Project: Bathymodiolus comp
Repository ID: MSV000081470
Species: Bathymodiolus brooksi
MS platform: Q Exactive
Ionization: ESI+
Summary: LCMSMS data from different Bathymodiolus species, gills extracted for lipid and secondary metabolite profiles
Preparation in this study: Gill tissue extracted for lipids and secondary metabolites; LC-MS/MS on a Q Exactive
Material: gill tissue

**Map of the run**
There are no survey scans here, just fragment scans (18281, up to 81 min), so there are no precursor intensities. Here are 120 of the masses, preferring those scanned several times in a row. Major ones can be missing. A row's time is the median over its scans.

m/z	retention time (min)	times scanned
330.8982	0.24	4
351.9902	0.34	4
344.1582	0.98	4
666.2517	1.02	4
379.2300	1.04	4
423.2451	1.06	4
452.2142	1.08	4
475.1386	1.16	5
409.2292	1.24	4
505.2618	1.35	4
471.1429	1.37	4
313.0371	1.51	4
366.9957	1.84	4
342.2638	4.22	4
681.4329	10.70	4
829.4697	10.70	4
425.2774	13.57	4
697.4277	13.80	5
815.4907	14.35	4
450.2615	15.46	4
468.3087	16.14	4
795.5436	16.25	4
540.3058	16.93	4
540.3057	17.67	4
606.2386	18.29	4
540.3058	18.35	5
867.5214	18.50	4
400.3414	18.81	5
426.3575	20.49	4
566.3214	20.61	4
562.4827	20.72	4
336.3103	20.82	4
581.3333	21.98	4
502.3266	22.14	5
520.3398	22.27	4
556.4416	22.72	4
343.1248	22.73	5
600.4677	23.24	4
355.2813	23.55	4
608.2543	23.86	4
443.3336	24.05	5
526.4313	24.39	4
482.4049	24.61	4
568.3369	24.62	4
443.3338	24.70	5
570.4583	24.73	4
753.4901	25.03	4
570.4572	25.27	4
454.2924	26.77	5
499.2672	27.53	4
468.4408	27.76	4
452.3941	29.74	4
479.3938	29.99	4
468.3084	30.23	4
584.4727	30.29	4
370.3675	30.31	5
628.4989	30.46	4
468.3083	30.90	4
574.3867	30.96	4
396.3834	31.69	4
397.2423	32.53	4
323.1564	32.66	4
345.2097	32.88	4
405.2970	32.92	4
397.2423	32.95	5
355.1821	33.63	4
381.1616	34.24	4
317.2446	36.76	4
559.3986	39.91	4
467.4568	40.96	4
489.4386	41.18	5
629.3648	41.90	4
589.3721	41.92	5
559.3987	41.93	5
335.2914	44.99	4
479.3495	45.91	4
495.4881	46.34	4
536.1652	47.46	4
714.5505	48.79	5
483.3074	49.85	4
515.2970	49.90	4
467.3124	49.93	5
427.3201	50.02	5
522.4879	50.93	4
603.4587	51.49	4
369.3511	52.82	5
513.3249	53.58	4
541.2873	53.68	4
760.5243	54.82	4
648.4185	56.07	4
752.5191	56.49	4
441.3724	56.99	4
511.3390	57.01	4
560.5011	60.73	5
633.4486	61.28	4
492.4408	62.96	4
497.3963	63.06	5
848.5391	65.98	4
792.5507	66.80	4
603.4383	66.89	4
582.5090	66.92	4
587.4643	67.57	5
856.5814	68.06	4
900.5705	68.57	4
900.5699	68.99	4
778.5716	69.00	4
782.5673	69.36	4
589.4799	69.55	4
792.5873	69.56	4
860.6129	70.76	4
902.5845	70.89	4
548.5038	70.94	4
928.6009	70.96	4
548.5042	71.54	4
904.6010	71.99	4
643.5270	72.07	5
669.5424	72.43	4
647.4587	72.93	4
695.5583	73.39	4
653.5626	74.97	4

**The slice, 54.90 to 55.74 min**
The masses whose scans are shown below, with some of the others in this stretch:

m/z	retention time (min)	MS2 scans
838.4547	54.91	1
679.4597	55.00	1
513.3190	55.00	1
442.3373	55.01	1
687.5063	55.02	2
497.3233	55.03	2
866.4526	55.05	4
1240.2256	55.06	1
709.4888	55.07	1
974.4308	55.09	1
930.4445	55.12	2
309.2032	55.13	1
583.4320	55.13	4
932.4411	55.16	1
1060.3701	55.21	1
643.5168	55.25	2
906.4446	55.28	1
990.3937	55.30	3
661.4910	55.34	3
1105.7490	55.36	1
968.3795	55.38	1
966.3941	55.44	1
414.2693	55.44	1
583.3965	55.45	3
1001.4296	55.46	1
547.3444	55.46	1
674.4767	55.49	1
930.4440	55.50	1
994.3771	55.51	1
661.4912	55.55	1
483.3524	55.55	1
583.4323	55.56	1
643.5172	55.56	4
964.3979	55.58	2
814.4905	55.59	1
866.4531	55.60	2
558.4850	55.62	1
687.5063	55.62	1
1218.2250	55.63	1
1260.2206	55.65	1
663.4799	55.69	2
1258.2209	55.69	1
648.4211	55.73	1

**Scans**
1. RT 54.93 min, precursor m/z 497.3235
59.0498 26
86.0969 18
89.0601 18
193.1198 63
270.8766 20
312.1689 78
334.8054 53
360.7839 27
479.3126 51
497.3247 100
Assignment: By mass alone: 89.0601 C4H9O2+, 86.0969 C5H12N+, 59.0498 C3H7O+.

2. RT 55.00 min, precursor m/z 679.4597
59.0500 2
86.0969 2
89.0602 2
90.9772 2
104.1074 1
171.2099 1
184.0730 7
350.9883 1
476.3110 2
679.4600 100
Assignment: By mass alone: 104.1074 C5H14NO+, 89.0602 C4H9O2+, 86.0969 C5H12N+.

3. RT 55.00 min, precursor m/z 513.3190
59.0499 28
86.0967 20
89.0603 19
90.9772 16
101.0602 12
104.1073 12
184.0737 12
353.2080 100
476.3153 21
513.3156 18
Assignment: By mass alone: 104.1073 C5H14NO+, 101.0602 C5H9O2+, 89.0603 C4H9O2+, 86.0967 C5H12N+.

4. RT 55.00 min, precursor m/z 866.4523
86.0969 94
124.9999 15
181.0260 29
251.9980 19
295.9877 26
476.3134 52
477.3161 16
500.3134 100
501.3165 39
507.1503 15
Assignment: By mass alone: 86.0969 C5H12N+.

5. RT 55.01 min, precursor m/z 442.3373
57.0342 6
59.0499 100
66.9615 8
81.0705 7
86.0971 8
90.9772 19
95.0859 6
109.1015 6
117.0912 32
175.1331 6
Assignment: Likely PPG (7), CC(O)COC(C)COC(C)COC(C)COC(C)COC(C)COC(C)CO or a close isomer (C21H44O8, [M+NH4]+).
Structure candidates for C21H44O8 [M+NH4]+, most likely first:
PPG (7), CC(O)COC(C)COC(C)COC(C)COC(C)COC(C)COC(C)CO: 0.33
CC(O)COCC(C)OCC(C)OCC(C)OCC(C)OCC(C)OCC(C)O: 0.06
none of these: 0.61
Peak formulas, by exact mass:
57.0342 C3H5O+
59.0499 C3H7O+
81.0705 C6H9+
95.0859 C7H11+
109.1015 C8H13+
117.0912 C6H13O2+
175.1331 C9H19O3+

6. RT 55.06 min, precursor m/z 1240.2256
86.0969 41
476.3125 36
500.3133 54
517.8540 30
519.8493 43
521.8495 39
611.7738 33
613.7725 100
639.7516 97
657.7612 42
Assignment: By mass alone: 86.0969 C5H12N+.

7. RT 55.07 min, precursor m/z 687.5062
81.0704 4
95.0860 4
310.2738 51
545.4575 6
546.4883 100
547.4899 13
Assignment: Ion formula probably C37H72N2O7P+.
Peak formulas, by exact mass:
95.0860 C7H11+
545.4575 C35H61O4+
546.4883 C35H64NO3+

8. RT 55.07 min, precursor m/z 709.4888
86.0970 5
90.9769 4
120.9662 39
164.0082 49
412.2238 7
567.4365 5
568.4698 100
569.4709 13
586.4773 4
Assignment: Ion C37H71N2NaO7P+, likely [M+Na]+ of C37H71N2O7P; structure open.
Peak formulas, by exact mass:
86.0970 C5H12N+
164.0082 C2H8NNaO4P+
412.2238 C19H36NNaO5P+
568.4698 C35H63NNaO3+

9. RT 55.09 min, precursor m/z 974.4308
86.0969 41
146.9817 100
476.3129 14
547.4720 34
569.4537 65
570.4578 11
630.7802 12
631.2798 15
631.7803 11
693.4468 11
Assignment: By mass alone: 86.0969 C5H12N+.

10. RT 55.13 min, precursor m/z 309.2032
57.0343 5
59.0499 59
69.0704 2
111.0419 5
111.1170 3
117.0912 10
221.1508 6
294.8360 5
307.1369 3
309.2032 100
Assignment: Tentatively 2,2,4-Trimethyl-1,3-pentadienol diisobutyrate, CC(C)C(=O)OCC(C)(C)C(OC(=O)C(C)C)C(C)C or a related isomer (C16H30O4, [M+Na]+).
Structure candidates for C16H30O4 [M+Na]+, most likely first:
2,2,4-Trimethyl-1,3-pentadienol diisobutyrate, CC(C)C(=O)OCC(C)(C)C(OC(=O)C(C)C)C(C)C: 0.30
none of these: 0.70
Peak formulas, by exact mass:
57.0343 C3H5O+
59.0499 C3H7O+
111.0419 C4H8NaO2+
111.1170 C8H15+
117.0912 C6H13O2+
309.2032 C16H30NaO4+ (precursor)

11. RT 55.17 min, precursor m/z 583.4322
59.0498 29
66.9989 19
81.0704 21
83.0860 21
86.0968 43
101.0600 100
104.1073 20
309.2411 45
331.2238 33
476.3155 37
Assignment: By mass alone: 104.1073 C5H14NO+, 101.0600 C5H9O2+, 86.0968 C5H12N+, 83.0860 C6H11+, 81.0704 C6H9+, 59.0498 C3H7O+.

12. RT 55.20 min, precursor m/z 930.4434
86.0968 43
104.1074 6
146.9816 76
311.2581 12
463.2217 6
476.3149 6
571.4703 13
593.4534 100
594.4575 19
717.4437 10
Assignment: By mass alone: 104.1074 C5H14NO+, 86.0968 C5H12N+.

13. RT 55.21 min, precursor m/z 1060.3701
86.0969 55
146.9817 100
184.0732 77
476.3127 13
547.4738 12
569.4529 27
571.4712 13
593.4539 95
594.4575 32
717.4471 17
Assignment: By mass alone: 86.0969 C5H12N+.

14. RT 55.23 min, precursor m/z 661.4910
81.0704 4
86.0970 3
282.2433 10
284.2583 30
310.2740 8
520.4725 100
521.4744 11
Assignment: Ion C35H70N2O7P+, likely [M+H]+ of C35H69N2O7P; structure open.
Peak formulas, by exact mass:
282.2433 C17H32NO2+
284.2583 C17H34NO2+
310.2740 C19H36NO2+
520.4725 C33H62NO3+

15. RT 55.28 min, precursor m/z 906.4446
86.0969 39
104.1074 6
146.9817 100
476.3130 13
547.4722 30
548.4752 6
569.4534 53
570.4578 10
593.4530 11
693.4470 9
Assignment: By mass alone: 104.1074 C5H14NO+, 86.0969 C5H12N+.

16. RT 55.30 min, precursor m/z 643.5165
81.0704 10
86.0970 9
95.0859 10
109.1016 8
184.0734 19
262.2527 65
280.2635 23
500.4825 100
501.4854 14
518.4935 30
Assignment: Tentatively CCCCCCCCCC=CCCC=CC(O)C(COP(=O)(O)CCN)NC(=O)CCCCCCCCCCCCCCC or a related isomer (C36H71N2O5P, [M+H]+).
Structure candidates for C36H71N2O5P [M+H]+, most likely first:
CCCCCCCCCC=CCCC=CC(O)C(COP(=O)(O)CCN)NC(=O)CCCCCCCCCCCCCCC: 0.37
none of these: 0.63
Peak formulas, by exact mass:
81.0704 C6H9+
86.0970 C5H12N+
95.0859 C7H11+
109.1016 C8H13+
184.0734 C5H15NO4P+
262.2527 C18H32N+
280.2635 C18H34NO+
500.4825 C34H62NO+
518.4935 C34H64NO2+

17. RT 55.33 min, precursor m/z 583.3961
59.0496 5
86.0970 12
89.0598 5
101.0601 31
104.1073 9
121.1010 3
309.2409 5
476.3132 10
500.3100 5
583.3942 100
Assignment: By mass alone: 104.1073 C5H14NO+, 101.0601 C5H9O2+, 89.0598 C4H9O2+, 86.0970 C5H12N+, 59.0496 C3H7O+.

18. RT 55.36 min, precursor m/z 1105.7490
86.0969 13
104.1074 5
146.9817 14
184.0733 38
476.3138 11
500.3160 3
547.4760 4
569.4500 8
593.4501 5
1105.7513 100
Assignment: By mass alone: 104.1074 C5H14NO+, 86.0969 C5H12N+.

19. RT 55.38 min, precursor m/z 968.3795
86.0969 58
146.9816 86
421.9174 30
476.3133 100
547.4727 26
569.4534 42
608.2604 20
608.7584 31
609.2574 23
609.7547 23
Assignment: By mass alone: 86.0969 C5H12N+.

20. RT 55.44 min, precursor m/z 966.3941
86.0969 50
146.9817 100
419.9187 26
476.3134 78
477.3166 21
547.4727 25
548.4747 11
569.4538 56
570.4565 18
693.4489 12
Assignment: By mass alone: 86.0969 C5H12N+.

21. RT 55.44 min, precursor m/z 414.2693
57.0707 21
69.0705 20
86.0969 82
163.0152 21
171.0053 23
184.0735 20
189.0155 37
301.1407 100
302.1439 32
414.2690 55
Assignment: By mass alone: 86.0969 C5H12N+, 69.0705 C5H9+.

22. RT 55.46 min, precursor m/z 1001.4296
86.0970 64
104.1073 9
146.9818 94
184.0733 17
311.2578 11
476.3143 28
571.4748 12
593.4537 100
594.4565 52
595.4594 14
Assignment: By mass alone: 104.1073 C5H14NO+, 86.0970 C5H12N+.

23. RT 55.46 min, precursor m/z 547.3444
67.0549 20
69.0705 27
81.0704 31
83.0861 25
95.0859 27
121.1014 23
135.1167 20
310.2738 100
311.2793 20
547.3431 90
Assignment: By mass alone: 135.1167 C10H15+, 121.1014 C9H13+, 95.0859 C7H11+, 83.0861 C6H11+, 81.0704 C6H9+, 69.0705 C5H9+, 67.0549 C5H7+.

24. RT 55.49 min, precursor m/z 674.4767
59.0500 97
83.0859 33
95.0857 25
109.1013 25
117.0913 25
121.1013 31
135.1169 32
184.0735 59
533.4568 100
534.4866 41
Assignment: Composition C36H69NO8P+; not identified further.
Peak formulas, by exact mass:
59.0500 C3H7O+
83.0859 C6H11+
95.0857 C7H11+
109.1013 C8H13+
117.0913 C6H13O2+
121.1013 C9H13+
135.1169 C10H15+
184.0735 C5H15NO4P+
533.4568 C34H61O4+

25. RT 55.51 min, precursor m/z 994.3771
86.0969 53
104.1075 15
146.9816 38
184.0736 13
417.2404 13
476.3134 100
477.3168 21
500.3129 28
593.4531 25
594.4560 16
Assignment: By mass alone: 104.1075 C5H14NO+, 86.0969 C5H12N+.

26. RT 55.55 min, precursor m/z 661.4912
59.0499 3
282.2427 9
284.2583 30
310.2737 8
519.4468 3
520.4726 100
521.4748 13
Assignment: Ion C35H70N2O7P+, likely [M+H]+ of C35H69N2O7P; structure open.
Peak formulas, by exact mass:
282.2427 C17H32NO2+
284.2583 C17H34NO2+
520.4726 C33H62NO3+

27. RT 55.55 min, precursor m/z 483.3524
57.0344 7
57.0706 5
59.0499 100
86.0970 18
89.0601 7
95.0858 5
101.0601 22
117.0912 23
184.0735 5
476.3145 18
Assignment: By mass alone: 117.0912 C6H13O2+, 101.0601 C5H9O2+, 95.0858 C7H11+, 89.0601 C4H9O2+, 86.0970 C5H12N+, 57.0706 C4H9+.

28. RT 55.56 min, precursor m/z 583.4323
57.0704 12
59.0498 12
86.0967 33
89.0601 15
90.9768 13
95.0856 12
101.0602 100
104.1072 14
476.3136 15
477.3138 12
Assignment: By mass alone: 104.1072 C5H14NO+, 101.0602 C5H9O2+, 95.0856 C7H11+, 89.0601 C4H9O2+, 86.0967 C5H12N+, 59.0498 C3H7O+, 57.0704 C4H9+.

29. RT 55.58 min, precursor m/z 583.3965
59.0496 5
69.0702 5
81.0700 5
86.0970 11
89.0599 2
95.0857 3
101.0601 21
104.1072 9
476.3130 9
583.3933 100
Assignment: By mass alone: 104.1072 C5H14NO+, 101.0601 C5H9O2+, 95.0857 C7H11+, 89.0599 C4H9O2+, 86.0970 C5H12N+, 81.0700 C6H9+, 69.0702 C5H9+, 59.0496 C3H7O+.

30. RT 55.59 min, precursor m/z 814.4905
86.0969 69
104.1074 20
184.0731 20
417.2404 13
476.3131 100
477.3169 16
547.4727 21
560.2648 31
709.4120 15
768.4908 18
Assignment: By mass alone: 104.1074 C5H14NO+, 86.0969 C5H12N+.

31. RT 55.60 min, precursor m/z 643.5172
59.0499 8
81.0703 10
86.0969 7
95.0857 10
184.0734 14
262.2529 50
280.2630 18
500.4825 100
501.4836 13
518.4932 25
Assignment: Tentatively CCCCCCCCCC=CCCC=CC(O)C(COP(=O)(O)CCN)NC(=O)CCCCCCCCCCCCCCC or a related isomer (C36H71N2O5P, [M+H]+).
Structure candidates for C36H71N2O5P [M+H]+, most likely first:
CCCCCCCCCC=CCCC=CC(O)C(COP(=O)(O)CCN)NC(=O)CCCCCCCCCCCCCCC: 0.38
none of these: 0.62
Peak formulas, by exact mass:
59.0499 C3H7O+
81.0703 C6H9+
86.0969 C5H12N+
95.0857 C7H11+
184.0734 C5H15NO4P+
262.2529 C18H32N+
500.4825 C34H62NO+
518.4932 C34H64NO2+

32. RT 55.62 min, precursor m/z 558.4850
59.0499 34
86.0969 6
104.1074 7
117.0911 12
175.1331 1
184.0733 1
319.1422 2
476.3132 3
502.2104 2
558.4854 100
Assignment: A weak lead: Cer 34:2;O2, C34H65NO3, [M+Na]+. This ion alone may not settle the call.
Peak formulas, by exact mass:
59.0499 C3H7O+
86.0969 C5H12N+
104.1074 C5H14NO+
117.0911 C6H13O2+
175.1331 C9H19O3+
558.4854 C34H65NNaO3+ (precursor)

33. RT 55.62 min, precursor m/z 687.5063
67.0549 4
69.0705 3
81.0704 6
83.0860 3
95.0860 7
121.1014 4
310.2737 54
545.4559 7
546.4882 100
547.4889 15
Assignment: Ion formula probably C37H72N2O7P+.
Peak formulas, by exact mass:
81.0704 C6H9+
95.0860 C7H11+
546.4882 C35H64NO3+

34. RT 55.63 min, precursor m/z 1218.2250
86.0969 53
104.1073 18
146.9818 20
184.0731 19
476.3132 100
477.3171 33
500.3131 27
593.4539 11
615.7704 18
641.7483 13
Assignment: By mass alone: 104.1073 C5H14NO+, 86.0969 C5H12N+.

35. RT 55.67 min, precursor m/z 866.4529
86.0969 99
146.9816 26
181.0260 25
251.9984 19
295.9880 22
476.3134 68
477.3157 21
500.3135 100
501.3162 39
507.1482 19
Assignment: By mass alone: 86.0969 C5H12N+.

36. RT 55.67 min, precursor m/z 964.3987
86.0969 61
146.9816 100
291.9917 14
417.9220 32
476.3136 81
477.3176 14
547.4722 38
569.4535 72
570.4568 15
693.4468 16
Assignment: By mass alone: 86.0969 C5H12N+.

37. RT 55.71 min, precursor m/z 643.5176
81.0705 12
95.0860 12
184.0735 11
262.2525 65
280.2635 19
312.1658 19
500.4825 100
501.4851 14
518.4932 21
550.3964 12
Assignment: Tentatively CCCCCCCCCC=CCCC=CC(O)C(COP(=O)(O)CCN)NC(=O)CCCCCCCCCCCCCCC or a related isomer (C36H71N2O5P, [M+H]+).
Structure candidates for C36H71N2O5P [M+H]+, most likely first:
CCCCCCCCCC=CCCC=CC(O)C(COP(=O)(O)CCN)NC(=O)CCCCCCCCCCCCCCC: 0.37
none of these: 0.63
Peak formulas, by exact mass:
81.0705 C6H9+
95.0860 C7H11+
184.0735 C5H15NO4P+
280.2635 C18H34NO+
500.4825 C34H62NO+
518.4932 C34H64NO2+

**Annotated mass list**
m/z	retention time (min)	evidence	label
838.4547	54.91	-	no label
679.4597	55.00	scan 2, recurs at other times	no label (perhaps background, or a peak's tail)
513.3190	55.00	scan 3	no label
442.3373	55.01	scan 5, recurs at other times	likely PPG (7) or an isomer, C21H44O8 [M+NH4]+, usually a lab contaminant (perhaps background, or a peak's tail)
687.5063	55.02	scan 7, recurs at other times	tentatively C37H72N2O7P+ (perhaps background, or a peak's tail)
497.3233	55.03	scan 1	no label
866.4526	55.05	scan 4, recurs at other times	no label (perhaps background, or a peak's tail)
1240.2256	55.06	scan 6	no label
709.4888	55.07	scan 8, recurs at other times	probably C37H71N2O7P [M+Na]+ (perhaps background, or a peak's tail)
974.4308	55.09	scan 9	no label
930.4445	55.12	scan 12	no label
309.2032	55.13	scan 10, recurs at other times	tentatively 2,2,4-Trimethyl-1,3-pentadienol diisobutyrate or an isomer, C16H30O4 [M+Na]+, usually a lab contaminant (perhaps background, or a peak's tail)
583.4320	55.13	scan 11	no label
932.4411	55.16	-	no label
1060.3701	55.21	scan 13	no label
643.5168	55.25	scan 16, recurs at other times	tentatively CCCCCCCCCC=CCCC=CC(O)C(COP(=O)(O)CCN)NC(=O)CCCCCCCCCCCCCCC or an isomer, C36H71N2O5P [M+H]+ (perhaps background, or a peak's tail)
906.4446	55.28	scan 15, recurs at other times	no label (perhaps background, or a peak's tail)
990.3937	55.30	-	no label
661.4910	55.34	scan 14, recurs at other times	probably C35H69N2O7P [M+H]+ (perhaps background, or a peak's tail)
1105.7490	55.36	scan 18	no label
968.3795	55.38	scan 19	no label
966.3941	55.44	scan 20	no label
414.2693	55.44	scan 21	no label
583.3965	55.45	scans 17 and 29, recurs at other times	no label (perhaps background, or a peak's tail)
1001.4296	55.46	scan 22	no label
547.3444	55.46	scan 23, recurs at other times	no label (perhaps background, or a peak's tail)
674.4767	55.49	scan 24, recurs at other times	C36H69NO8P+ (perhaps background, or a peak's tail)
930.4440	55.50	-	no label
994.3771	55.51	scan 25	no label
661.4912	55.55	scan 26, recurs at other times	probably C35H69N2O7P [M+H]+ (perhaps background, or a peak's tail)
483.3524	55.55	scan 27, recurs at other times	no label (perhaps background, or a peak's tail)
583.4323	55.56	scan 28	no label
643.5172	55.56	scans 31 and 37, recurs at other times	tentatively CCCCCCCCCC=CCCC=CC(O)C(COP(=O)(O)CCN)NC(=O)CCCCCCCCCCCCCCC or an isomer, C36H71N2O5P [M+H]+ (perhaps background, or a peak's tail)
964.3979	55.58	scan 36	no label
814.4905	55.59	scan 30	no label
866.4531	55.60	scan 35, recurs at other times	no label (perhaps background, or a peak's tail)
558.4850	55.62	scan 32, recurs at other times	tentatively Cer 34:2;O2, C34H65NO3 [M+Na]+ (perhaps background, or a peak's tail)
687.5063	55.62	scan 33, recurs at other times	tentatively C37H72N2O7P+ (perhaps background, or a peak's tail)
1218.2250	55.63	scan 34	no label
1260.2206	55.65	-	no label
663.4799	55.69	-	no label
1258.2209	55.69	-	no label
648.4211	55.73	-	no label